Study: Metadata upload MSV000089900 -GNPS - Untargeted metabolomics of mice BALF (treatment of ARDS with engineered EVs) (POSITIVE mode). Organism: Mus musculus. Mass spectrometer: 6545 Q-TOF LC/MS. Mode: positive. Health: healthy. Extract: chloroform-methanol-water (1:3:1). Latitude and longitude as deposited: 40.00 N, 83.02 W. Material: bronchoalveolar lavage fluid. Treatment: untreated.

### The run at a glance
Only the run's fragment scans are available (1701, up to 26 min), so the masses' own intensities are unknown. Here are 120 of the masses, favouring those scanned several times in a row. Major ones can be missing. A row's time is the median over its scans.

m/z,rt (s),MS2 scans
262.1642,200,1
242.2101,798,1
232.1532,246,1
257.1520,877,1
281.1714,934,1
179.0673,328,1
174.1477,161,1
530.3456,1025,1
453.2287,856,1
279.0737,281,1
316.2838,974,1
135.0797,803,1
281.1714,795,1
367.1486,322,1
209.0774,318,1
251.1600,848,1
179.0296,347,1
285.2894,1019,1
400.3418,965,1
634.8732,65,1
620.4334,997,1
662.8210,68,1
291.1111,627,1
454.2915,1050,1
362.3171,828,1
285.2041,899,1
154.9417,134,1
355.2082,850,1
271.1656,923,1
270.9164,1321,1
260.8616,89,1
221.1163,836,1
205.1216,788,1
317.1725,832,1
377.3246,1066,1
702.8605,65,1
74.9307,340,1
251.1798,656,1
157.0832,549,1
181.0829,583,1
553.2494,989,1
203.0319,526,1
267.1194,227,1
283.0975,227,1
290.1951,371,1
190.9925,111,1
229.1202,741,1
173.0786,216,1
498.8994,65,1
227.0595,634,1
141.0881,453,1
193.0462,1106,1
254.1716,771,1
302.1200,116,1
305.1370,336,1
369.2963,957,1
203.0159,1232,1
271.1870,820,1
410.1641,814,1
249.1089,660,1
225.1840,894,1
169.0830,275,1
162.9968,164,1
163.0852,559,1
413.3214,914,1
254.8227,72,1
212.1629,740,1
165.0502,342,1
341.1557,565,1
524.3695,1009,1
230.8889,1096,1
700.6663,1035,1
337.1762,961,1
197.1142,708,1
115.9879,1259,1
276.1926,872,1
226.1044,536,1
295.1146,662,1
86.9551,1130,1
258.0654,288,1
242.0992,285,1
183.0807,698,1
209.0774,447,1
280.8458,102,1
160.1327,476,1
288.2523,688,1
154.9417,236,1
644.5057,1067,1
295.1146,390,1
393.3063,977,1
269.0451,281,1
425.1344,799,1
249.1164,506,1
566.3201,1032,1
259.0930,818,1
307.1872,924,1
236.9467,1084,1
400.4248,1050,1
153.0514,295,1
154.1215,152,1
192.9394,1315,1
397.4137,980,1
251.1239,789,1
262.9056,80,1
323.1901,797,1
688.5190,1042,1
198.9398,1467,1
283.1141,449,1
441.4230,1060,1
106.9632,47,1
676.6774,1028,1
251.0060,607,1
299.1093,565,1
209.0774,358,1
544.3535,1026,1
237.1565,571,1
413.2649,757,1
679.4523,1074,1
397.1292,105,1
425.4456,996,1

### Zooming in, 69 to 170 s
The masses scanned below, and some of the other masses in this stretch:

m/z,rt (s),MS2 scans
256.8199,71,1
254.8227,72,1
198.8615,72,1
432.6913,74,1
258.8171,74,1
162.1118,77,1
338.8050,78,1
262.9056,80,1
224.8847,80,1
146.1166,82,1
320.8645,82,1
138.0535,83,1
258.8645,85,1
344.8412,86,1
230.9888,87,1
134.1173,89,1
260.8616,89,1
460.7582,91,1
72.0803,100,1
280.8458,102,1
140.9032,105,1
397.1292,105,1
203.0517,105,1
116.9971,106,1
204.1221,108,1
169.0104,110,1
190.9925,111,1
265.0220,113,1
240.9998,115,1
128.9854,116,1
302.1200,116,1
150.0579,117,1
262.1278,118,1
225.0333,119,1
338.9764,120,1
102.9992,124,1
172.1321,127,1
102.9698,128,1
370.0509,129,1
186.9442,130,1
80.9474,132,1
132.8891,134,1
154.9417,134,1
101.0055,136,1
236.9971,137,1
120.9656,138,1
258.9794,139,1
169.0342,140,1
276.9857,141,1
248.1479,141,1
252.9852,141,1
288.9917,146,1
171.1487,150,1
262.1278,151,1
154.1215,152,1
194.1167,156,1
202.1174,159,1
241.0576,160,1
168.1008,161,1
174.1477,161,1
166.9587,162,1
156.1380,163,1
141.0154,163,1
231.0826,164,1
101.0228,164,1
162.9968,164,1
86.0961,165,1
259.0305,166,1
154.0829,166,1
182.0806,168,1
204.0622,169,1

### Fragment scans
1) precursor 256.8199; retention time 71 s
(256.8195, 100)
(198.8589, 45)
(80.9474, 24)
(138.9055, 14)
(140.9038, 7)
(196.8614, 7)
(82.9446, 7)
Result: Likely inorganic or metal-containing ion.

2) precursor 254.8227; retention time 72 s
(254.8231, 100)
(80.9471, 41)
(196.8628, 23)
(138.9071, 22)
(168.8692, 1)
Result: Likely inorganic or metal-containing ion.

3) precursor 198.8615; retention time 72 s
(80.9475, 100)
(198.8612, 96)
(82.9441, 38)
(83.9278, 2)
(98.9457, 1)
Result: Likely inorganic or metal-containing ion.

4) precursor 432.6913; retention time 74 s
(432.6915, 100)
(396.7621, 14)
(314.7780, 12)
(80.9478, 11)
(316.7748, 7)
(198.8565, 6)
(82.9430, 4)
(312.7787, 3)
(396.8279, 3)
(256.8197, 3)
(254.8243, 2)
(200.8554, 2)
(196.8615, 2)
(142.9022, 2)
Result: Likely inorganic or metal-containing ion.

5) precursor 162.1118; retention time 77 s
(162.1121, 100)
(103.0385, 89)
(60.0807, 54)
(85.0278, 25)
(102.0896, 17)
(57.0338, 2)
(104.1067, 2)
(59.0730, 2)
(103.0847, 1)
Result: Ion formula C7H16NO3+; adduct and structure open.
Assigned peaks: 60.0807: C3H10N+ loss of C4H6O3; 85.0278: C4H5O2+; 103.0385: C4H7O3+ loss of C3H9N; 162.1121: C7H16NO3+ (precursor)

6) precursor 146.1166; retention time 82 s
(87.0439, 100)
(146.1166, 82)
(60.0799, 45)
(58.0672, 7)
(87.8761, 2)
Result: Tentatively Deoxycarnitine, C[N+](C)(C)CCCC(=O)O (C7H16NO2, [M]+).
Possible structures for C7H16NO2 [M]+ (probability): Deoxycarnitine, C[N+](C)(C)CCCC(=O)O (0.67); Acetylcholine, CC(=O)OCC[N+](C)(C)C (0.16); something else (0.17)
Assigned peaks: 60.0799: C3H10N+ loss of C4H6O2; 87.0439: C4H7O2+ loss of C3H9N; 146.1166: C7H16NO2+ (precursor)

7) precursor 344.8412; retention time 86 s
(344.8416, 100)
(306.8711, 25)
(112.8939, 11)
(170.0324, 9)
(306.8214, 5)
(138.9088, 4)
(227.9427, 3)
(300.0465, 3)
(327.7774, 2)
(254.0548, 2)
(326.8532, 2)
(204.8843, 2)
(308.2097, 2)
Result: Likely inorganic or metal-containing ion.

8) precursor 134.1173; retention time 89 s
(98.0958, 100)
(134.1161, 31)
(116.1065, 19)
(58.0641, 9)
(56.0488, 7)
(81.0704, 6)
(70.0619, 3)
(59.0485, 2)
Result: C6H15NO2, seen as [M+H]+. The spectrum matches Diisopropanolamine, CC(O)CNCC(C)O (MSI level 2).
Assigned peaks: 56.0488: C3H6N+; 58.0641: C3H8N+ loss of C3H8O2; 59.0485: C3H7O+ loss of C3H9NO; 81.0704: C6H9+ loss of 2 H2O + NH3; 98.0958: C6H12N+ loss of 2 H2O; 116.1065: C6H14NO+ loss of H2O; 134.1161: C6H16NO2+ (precursor)

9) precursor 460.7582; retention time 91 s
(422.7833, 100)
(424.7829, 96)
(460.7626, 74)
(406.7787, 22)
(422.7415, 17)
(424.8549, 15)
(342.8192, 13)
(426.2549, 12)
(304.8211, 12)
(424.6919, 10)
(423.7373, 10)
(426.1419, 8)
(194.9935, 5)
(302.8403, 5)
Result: Likely inorganic or metal-containing ion.

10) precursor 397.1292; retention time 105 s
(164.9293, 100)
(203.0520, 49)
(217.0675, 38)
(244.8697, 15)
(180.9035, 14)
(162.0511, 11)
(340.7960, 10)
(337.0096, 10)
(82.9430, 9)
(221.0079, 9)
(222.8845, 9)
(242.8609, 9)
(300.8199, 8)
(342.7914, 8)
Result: Losses from the precursor: C6H12O6 to 217.0675.

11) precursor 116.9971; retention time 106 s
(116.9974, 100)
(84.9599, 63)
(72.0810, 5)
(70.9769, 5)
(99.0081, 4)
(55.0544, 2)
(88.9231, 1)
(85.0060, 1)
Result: Likely inorganic or metal-containing ion. A better scan would help confirm this.

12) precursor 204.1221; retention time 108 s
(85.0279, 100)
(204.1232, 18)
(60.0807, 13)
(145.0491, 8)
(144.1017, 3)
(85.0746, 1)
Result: Ion formula C9H18NO4+; adduct and structure open. Likely class: Carboxylic acids and derivatives.
Assigned peaks: 60.0807: C3H10N+ loss of C6H8O4; 85.0279: C4H5O2+ loss of C5H13NO2; 145.0491: C6H9O4+ loss of C3H9N; 204.1232: C9H18NO4+ (precursor)

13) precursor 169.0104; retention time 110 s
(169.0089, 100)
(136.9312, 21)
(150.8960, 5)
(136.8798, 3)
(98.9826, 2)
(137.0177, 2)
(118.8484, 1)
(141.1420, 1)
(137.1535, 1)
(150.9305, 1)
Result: Likely inorganic or metal-containing ion.

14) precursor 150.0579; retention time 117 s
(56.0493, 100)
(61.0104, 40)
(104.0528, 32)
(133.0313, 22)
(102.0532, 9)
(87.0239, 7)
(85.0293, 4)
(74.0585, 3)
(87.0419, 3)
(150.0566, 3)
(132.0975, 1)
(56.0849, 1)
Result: [M+H]+ of Methionine (C5H11NO2S); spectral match. CSCCC(N)C(=O)O. Compound class: Organic acids and derivatives > Carboxylic acids and derivatives.
Assigned peaks: 56.0493: C3H6N+ loss of C2H6O2S; 61.0104: C2H5S+ loss of C3H7NO2; 104.0528: C4H10NS+ loss of CH2O2; 133.0313: C5H9O2S+ loss of NH3; 150.0566: C5H12NO2S+ (precursor)

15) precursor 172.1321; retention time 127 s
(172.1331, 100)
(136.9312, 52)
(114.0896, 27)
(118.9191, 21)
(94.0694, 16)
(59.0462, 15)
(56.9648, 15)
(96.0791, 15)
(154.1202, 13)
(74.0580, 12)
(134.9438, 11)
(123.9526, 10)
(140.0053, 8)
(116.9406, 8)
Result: Best ion formula, uncertain: C9H18NO2+. Much of the strong signal is not assigned to this ion.

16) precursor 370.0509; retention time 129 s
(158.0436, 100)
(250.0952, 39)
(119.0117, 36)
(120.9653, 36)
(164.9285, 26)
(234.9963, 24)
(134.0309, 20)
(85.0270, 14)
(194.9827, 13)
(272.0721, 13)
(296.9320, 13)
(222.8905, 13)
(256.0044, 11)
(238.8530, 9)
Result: Tentatively adenosine 5'-monophosphate, Nc1ncnc2c1ncn2C1OC(COP(=O)(O)O)C(O)C1O (C10H14N5O7P, [M+Na]+). Likely class: Purine nucleotides.
Possible structures for C10H14N5O7P [M+Na]+ (probability): adenosine 5'-monophosphate, Nc1ncnc2c1ncn2C1OC(COP(=O)(O)O)C(O)C1O (0.64); 3'-AMP, Nc1ncnc2c1ncn2C1OC(CO)C(OP(=O)(O)O)C1O (0.03); something else (0.33)

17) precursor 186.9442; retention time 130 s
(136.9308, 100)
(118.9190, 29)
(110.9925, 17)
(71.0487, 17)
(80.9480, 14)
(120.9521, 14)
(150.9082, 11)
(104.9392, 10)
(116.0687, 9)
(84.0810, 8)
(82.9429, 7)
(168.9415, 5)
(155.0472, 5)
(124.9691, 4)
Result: Likely inorganic or metal-containing ion.

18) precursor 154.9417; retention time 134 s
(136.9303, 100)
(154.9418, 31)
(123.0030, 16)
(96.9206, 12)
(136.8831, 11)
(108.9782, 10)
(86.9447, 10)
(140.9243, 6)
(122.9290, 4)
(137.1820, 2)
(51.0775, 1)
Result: Likely inorganic or metal-containing ion.

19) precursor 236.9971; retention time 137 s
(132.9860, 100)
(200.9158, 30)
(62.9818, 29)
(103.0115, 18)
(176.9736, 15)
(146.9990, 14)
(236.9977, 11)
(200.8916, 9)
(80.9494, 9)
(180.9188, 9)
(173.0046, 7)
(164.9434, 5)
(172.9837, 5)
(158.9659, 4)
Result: Likely inorganic or metal-containing ion.

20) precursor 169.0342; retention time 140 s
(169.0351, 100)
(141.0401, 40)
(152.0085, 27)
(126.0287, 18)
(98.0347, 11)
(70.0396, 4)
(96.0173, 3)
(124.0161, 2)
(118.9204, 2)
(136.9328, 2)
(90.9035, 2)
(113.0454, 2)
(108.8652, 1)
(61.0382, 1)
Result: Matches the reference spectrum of Uric acid. Formula C5H4N4O3, ion [M+H]+, structure O=c1[nH]c(=O)c2[nH]c(=O)[nH]c2[nH]1. No standard was run, so an isomer is possible. Class: Organoheterocyclic compounds / Imidazopyrimidines.
Assigned peaks: 98.0347: C3H4N3O+ loss of C2HNO2; 126.0287: C4H4N3O2+ loss of HNCO; 141.0401: C4H5N4O2+ loss of CO; 169.0351: C5H5N4O3+ (precursor)

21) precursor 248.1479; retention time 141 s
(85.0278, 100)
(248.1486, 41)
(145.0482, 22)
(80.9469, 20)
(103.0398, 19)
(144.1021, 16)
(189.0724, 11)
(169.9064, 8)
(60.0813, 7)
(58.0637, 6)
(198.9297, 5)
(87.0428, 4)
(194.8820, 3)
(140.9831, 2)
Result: Lipid: CAR 4:0;O (C11H21NO5, [M+H]+). The places of the oxygens and of any double bond are not determined.
Assigned peaks: 60.0813: C3H10N+ loss of C8H12O5; 85.0278: C4H5O2+ loss of C7H17NO3; 144.1021: C7H14NO2+ loss of C4H8O3; 145.0482: C6H9O4+ loss of C5H13NO; 248.1486: C11H22NO5+ (precursor)

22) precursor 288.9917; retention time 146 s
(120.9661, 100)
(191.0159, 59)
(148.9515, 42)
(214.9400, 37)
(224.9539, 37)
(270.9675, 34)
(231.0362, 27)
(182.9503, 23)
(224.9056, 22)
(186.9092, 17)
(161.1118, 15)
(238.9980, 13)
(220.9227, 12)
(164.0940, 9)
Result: Likely inorganic or metal-containing ion.

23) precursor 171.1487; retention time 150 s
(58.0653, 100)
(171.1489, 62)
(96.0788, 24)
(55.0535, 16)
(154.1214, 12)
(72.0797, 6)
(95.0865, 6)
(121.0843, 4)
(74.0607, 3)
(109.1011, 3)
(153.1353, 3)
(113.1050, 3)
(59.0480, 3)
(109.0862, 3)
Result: C9H19N2O+; most likely C9H18N2O as [M+H]+. No structure assigned.
Possible structures for C9H18N2O [M+H]+ (probability): CC1(C)CC(=NO)CC(C)(C)N1 (0.38); something else (0.62)
Assigned peaks: 55.0535: C4H7+ loss of C5H12N2O; 58.0653: C3H8N+ loss of C6H11NO; 72.0797: C4H10N+ loss of C5H9NO; 154.1214: C9H16NO+ loss of NH3; 171.1489: C9H19N2O+ (precursor)

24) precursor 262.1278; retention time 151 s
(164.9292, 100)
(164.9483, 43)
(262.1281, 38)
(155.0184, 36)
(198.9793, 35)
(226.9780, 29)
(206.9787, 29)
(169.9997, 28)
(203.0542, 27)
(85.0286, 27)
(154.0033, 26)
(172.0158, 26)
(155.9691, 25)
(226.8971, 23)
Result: Best ion formula, uncertain: C11H20NO6+. A better scan would help confirm this. Much of the strong signal is not assigned to this ion.

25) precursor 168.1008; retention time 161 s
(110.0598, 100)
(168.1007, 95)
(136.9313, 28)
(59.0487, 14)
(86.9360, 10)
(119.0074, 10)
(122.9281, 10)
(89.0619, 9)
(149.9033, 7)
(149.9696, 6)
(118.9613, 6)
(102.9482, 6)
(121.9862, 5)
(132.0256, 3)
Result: Ion formula C9H14NO2+; adduct and structure open. A better scan would help confirm this.
Assigned peaks: 59.0487: C3H7O+ loss of C6H7NO; 110.0598: C6H8NO+ loss of C3H6O; 168.1007: C9H14NO2+ (precursor)

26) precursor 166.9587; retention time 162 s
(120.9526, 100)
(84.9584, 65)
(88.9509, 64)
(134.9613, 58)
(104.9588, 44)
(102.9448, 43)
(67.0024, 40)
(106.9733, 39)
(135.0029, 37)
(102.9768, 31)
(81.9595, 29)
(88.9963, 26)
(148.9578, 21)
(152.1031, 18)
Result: Likely inorganic or metal-containing ion.

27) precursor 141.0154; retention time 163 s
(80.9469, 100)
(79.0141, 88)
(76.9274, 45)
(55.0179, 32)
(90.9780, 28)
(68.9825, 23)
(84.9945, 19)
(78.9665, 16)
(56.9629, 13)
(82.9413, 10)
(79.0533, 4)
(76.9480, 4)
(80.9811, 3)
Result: Likely inorganic or metal-containing ion.

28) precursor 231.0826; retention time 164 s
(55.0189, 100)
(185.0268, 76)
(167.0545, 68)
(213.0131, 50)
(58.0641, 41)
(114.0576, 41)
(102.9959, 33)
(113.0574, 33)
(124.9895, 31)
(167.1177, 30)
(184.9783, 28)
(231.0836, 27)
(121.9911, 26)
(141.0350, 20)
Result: Not annotated.

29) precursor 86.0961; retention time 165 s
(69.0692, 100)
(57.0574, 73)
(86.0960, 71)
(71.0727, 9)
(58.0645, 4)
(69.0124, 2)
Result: C5H12N+; most likely C5H11N as [M+H]+. No structure assigned.
Assigned peaks: 58.0645: C3H8N+ loss of C2H4; 69.0692: C5H9+ loss of NH3; 86.0960: C5H12N+ (precursor)

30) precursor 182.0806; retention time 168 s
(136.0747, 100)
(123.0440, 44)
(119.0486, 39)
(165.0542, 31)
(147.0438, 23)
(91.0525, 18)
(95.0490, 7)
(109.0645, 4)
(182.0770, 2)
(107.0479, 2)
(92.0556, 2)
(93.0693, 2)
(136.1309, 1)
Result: Putatively Tyrosine (C9H11NO3, [M+H]+): c1cc(O)ccc1CC(N)C(=O)O. Compound class: Organic acids and derivatives / Carboxylic acids and derivatives.
Assigned peaks: 95.0490: C6H7O+ loss of C3H5NO2; 119.0486: C8H7O+ loss of CH5NO2; 123.0440: C7H7O2+ loss of C2H5NO; 136.0747: C8H10NO+ loss of CH2O2; 147.0438: C9H7O2+ loss of H2O + NH3; 165.0542: C9H9O3+ loss of NH3

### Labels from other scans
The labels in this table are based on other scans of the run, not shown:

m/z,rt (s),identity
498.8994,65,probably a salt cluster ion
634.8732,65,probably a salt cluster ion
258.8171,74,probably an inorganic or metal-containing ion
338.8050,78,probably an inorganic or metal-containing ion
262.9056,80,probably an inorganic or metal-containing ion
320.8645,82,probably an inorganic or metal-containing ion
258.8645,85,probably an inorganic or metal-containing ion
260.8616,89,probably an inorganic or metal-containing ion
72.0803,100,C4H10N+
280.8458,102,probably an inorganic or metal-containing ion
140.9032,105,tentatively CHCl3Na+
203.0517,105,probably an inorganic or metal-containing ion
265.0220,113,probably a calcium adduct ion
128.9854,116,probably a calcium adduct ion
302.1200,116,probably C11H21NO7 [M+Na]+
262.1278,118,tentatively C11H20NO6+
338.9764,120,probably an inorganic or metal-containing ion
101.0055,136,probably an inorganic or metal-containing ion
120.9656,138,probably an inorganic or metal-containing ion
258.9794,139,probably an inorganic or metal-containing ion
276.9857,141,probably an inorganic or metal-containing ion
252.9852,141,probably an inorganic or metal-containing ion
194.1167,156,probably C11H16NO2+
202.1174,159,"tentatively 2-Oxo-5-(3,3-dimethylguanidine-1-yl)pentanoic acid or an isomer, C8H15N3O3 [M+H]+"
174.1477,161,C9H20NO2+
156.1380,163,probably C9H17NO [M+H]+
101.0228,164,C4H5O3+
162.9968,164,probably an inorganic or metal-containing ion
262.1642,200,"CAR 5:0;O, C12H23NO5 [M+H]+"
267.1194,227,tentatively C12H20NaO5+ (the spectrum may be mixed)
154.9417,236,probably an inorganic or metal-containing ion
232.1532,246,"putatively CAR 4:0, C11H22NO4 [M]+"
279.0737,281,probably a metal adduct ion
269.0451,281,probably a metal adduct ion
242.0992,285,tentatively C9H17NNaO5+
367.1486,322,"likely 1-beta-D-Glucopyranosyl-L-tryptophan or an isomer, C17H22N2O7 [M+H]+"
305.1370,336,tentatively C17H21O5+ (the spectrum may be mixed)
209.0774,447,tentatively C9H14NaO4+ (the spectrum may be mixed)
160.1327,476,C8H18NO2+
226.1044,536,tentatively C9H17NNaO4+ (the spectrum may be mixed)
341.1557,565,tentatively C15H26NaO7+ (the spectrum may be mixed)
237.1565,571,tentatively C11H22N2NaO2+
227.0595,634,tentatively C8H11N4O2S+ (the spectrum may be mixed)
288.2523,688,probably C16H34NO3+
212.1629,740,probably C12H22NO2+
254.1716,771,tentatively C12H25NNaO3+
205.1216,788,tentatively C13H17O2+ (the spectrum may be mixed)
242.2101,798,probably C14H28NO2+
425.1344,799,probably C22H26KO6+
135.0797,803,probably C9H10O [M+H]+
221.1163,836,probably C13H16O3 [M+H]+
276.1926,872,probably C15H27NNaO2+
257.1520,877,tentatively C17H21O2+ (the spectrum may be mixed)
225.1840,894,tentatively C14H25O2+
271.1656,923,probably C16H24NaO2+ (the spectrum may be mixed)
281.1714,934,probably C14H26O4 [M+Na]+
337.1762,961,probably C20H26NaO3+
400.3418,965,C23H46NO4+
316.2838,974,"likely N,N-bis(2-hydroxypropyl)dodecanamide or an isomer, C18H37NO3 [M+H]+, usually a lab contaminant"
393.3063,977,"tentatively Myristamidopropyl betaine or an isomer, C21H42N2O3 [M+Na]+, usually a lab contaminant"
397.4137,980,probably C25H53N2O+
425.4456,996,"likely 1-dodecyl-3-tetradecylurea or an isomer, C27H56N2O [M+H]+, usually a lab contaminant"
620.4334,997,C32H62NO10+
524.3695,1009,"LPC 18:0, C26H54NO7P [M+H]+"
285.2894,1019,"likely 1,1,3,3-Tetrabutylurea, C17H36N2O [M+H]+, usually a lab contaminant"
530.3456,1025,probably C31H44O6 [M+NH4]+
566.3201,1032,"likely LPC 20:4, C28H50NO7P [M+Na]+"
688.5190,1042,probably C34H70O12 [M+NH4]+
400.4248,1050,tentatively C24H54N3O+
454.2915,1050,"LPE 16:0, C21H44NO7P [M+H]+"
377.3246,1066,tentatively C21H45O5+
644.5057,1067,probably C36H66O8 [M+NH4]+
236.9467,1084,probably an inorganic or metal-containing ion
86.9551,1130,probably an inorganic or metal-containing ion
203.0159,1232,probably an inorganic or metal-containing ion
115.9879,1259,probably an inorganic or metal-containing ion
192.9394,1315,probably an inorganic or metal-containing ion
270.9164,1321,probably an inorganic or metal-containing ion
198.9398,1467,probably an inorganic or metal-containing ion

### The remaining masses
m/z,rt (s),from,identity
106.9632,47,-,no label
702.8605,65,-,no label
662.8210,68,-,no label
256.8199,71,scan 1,probably an inorganic or metal-containing ion
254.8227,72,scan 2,probably an inorganic or metal-containing ion
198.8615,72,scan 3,probably an inorganic or metal-containing ion
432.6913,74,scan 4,probably an inorganic or metal-containing ion
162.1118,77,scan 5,C7H16NO3+
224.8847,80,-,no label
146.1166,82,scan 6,"tentatively Deoxycarnitine, C7H16NO2 [M]+"
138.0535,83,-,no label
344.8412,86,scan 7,probably an inorganic or metal-containing ion
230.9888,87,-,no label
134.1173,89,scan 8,"putatively Diisopropanolamine, C6H15NO2 [M+H]+, usually a lab contaminant"
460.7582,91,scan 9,probably an inorganic or metal-containing ion
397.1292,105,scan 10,no label
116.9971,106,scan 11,probably an inorganic or metal-containing ion
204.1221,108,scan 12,C9H18NO4+
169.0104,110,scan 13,probably an inorganic or metal-containing ion
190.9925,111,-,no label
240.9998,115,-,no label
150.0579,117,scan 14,"putatively Methionine, C5H11NO2S [M+H]+"
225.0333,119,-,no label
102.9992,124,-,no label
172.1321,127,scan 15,tentatively C9H18NO2+ (the spectrum may be mixed)
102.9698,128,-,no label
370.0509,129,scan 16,"tentatively adenosine 5'-monophosphate, C10H14N5O7P [M+Na]+"
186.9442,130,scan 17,probably an inorganic or metal-containing ion
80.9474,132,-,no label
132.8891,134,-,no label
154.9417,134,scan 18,probably an inorganic or metal-containing ion
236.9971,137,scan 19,probably an inorganic or metal-containing ion
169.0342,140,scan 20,"putatively Uric acid, C5H4N4O3 [M+H]+"
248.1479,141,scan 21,"CAR 4:0;O, C11H21NO5 [M+H]+"
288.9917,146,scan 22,probably an inorganic or metal-containing ion
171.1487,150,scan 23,probably C9H18N2O [M+H]+
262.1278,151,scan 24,tentatively C11H20NO6+ (the spectrum may be mixed)
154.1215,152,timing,probably [M+H-NH3]+ of the molecule that gives 171.1487 (C9H18N2O)
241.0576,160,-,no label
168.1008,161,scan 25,probably C9H14NO2+
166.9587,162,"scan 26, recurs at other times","probably an inorganic or metal-containing ion (perhaps background, or a peak's tail)"
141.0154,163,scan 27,probably an inorganic or metal-containing ion
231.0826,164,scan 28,no label
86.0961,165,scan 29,probably C5H11N [M+H]+
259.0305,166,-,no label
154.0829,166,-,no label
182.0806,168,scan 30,"putatively Tyrosine, C9H11NO3 [M+H]+"
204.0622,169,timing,probably [M+Na]+ of the molecule that gives 182.0806 (putatively Tyrosine)
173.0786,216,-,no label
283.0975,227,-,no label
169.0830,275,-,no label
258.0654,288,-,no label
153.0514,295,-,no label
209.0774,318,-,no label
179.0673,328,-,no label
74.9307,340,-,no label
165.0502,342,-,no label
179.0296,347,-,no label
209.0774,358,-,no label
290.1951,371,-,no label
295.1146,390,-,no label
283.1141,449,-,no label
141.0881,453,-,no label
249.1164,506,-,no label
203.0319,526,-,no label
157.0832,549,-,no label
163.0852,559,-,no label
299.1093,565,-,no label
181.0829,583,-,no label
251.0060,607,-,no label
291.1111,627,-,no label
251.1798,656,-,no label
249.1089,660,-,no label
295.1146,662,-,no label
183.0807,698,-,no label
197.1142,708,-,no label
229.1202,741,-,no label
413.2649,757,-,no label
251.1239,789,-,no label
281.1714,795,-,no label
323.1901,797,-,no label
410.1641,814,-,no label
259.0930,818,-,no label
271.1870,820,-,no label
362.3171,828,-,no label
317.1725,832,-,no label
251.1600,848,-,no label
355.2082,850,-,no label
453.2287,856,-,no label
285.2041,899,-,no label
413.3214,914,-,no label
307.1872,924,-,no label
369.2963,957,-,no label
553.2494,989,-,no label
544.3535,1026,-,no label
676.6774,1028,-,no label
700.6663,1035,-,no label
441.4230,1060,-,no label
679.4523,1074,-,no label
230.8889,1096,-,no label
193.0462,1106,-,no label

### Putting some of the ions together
- At 150 s, 2 masses probably come from one molecule, C9H18N2O: 171.1487 [M+H]+ and 154.1215 [M+H-NH3]+.
- At 168 s, 2 masses probably come from one molecule, putatively Tyrosine (C9H11NO3): 182.0806 [M+H]+ and 204.0622 [M+Na]+.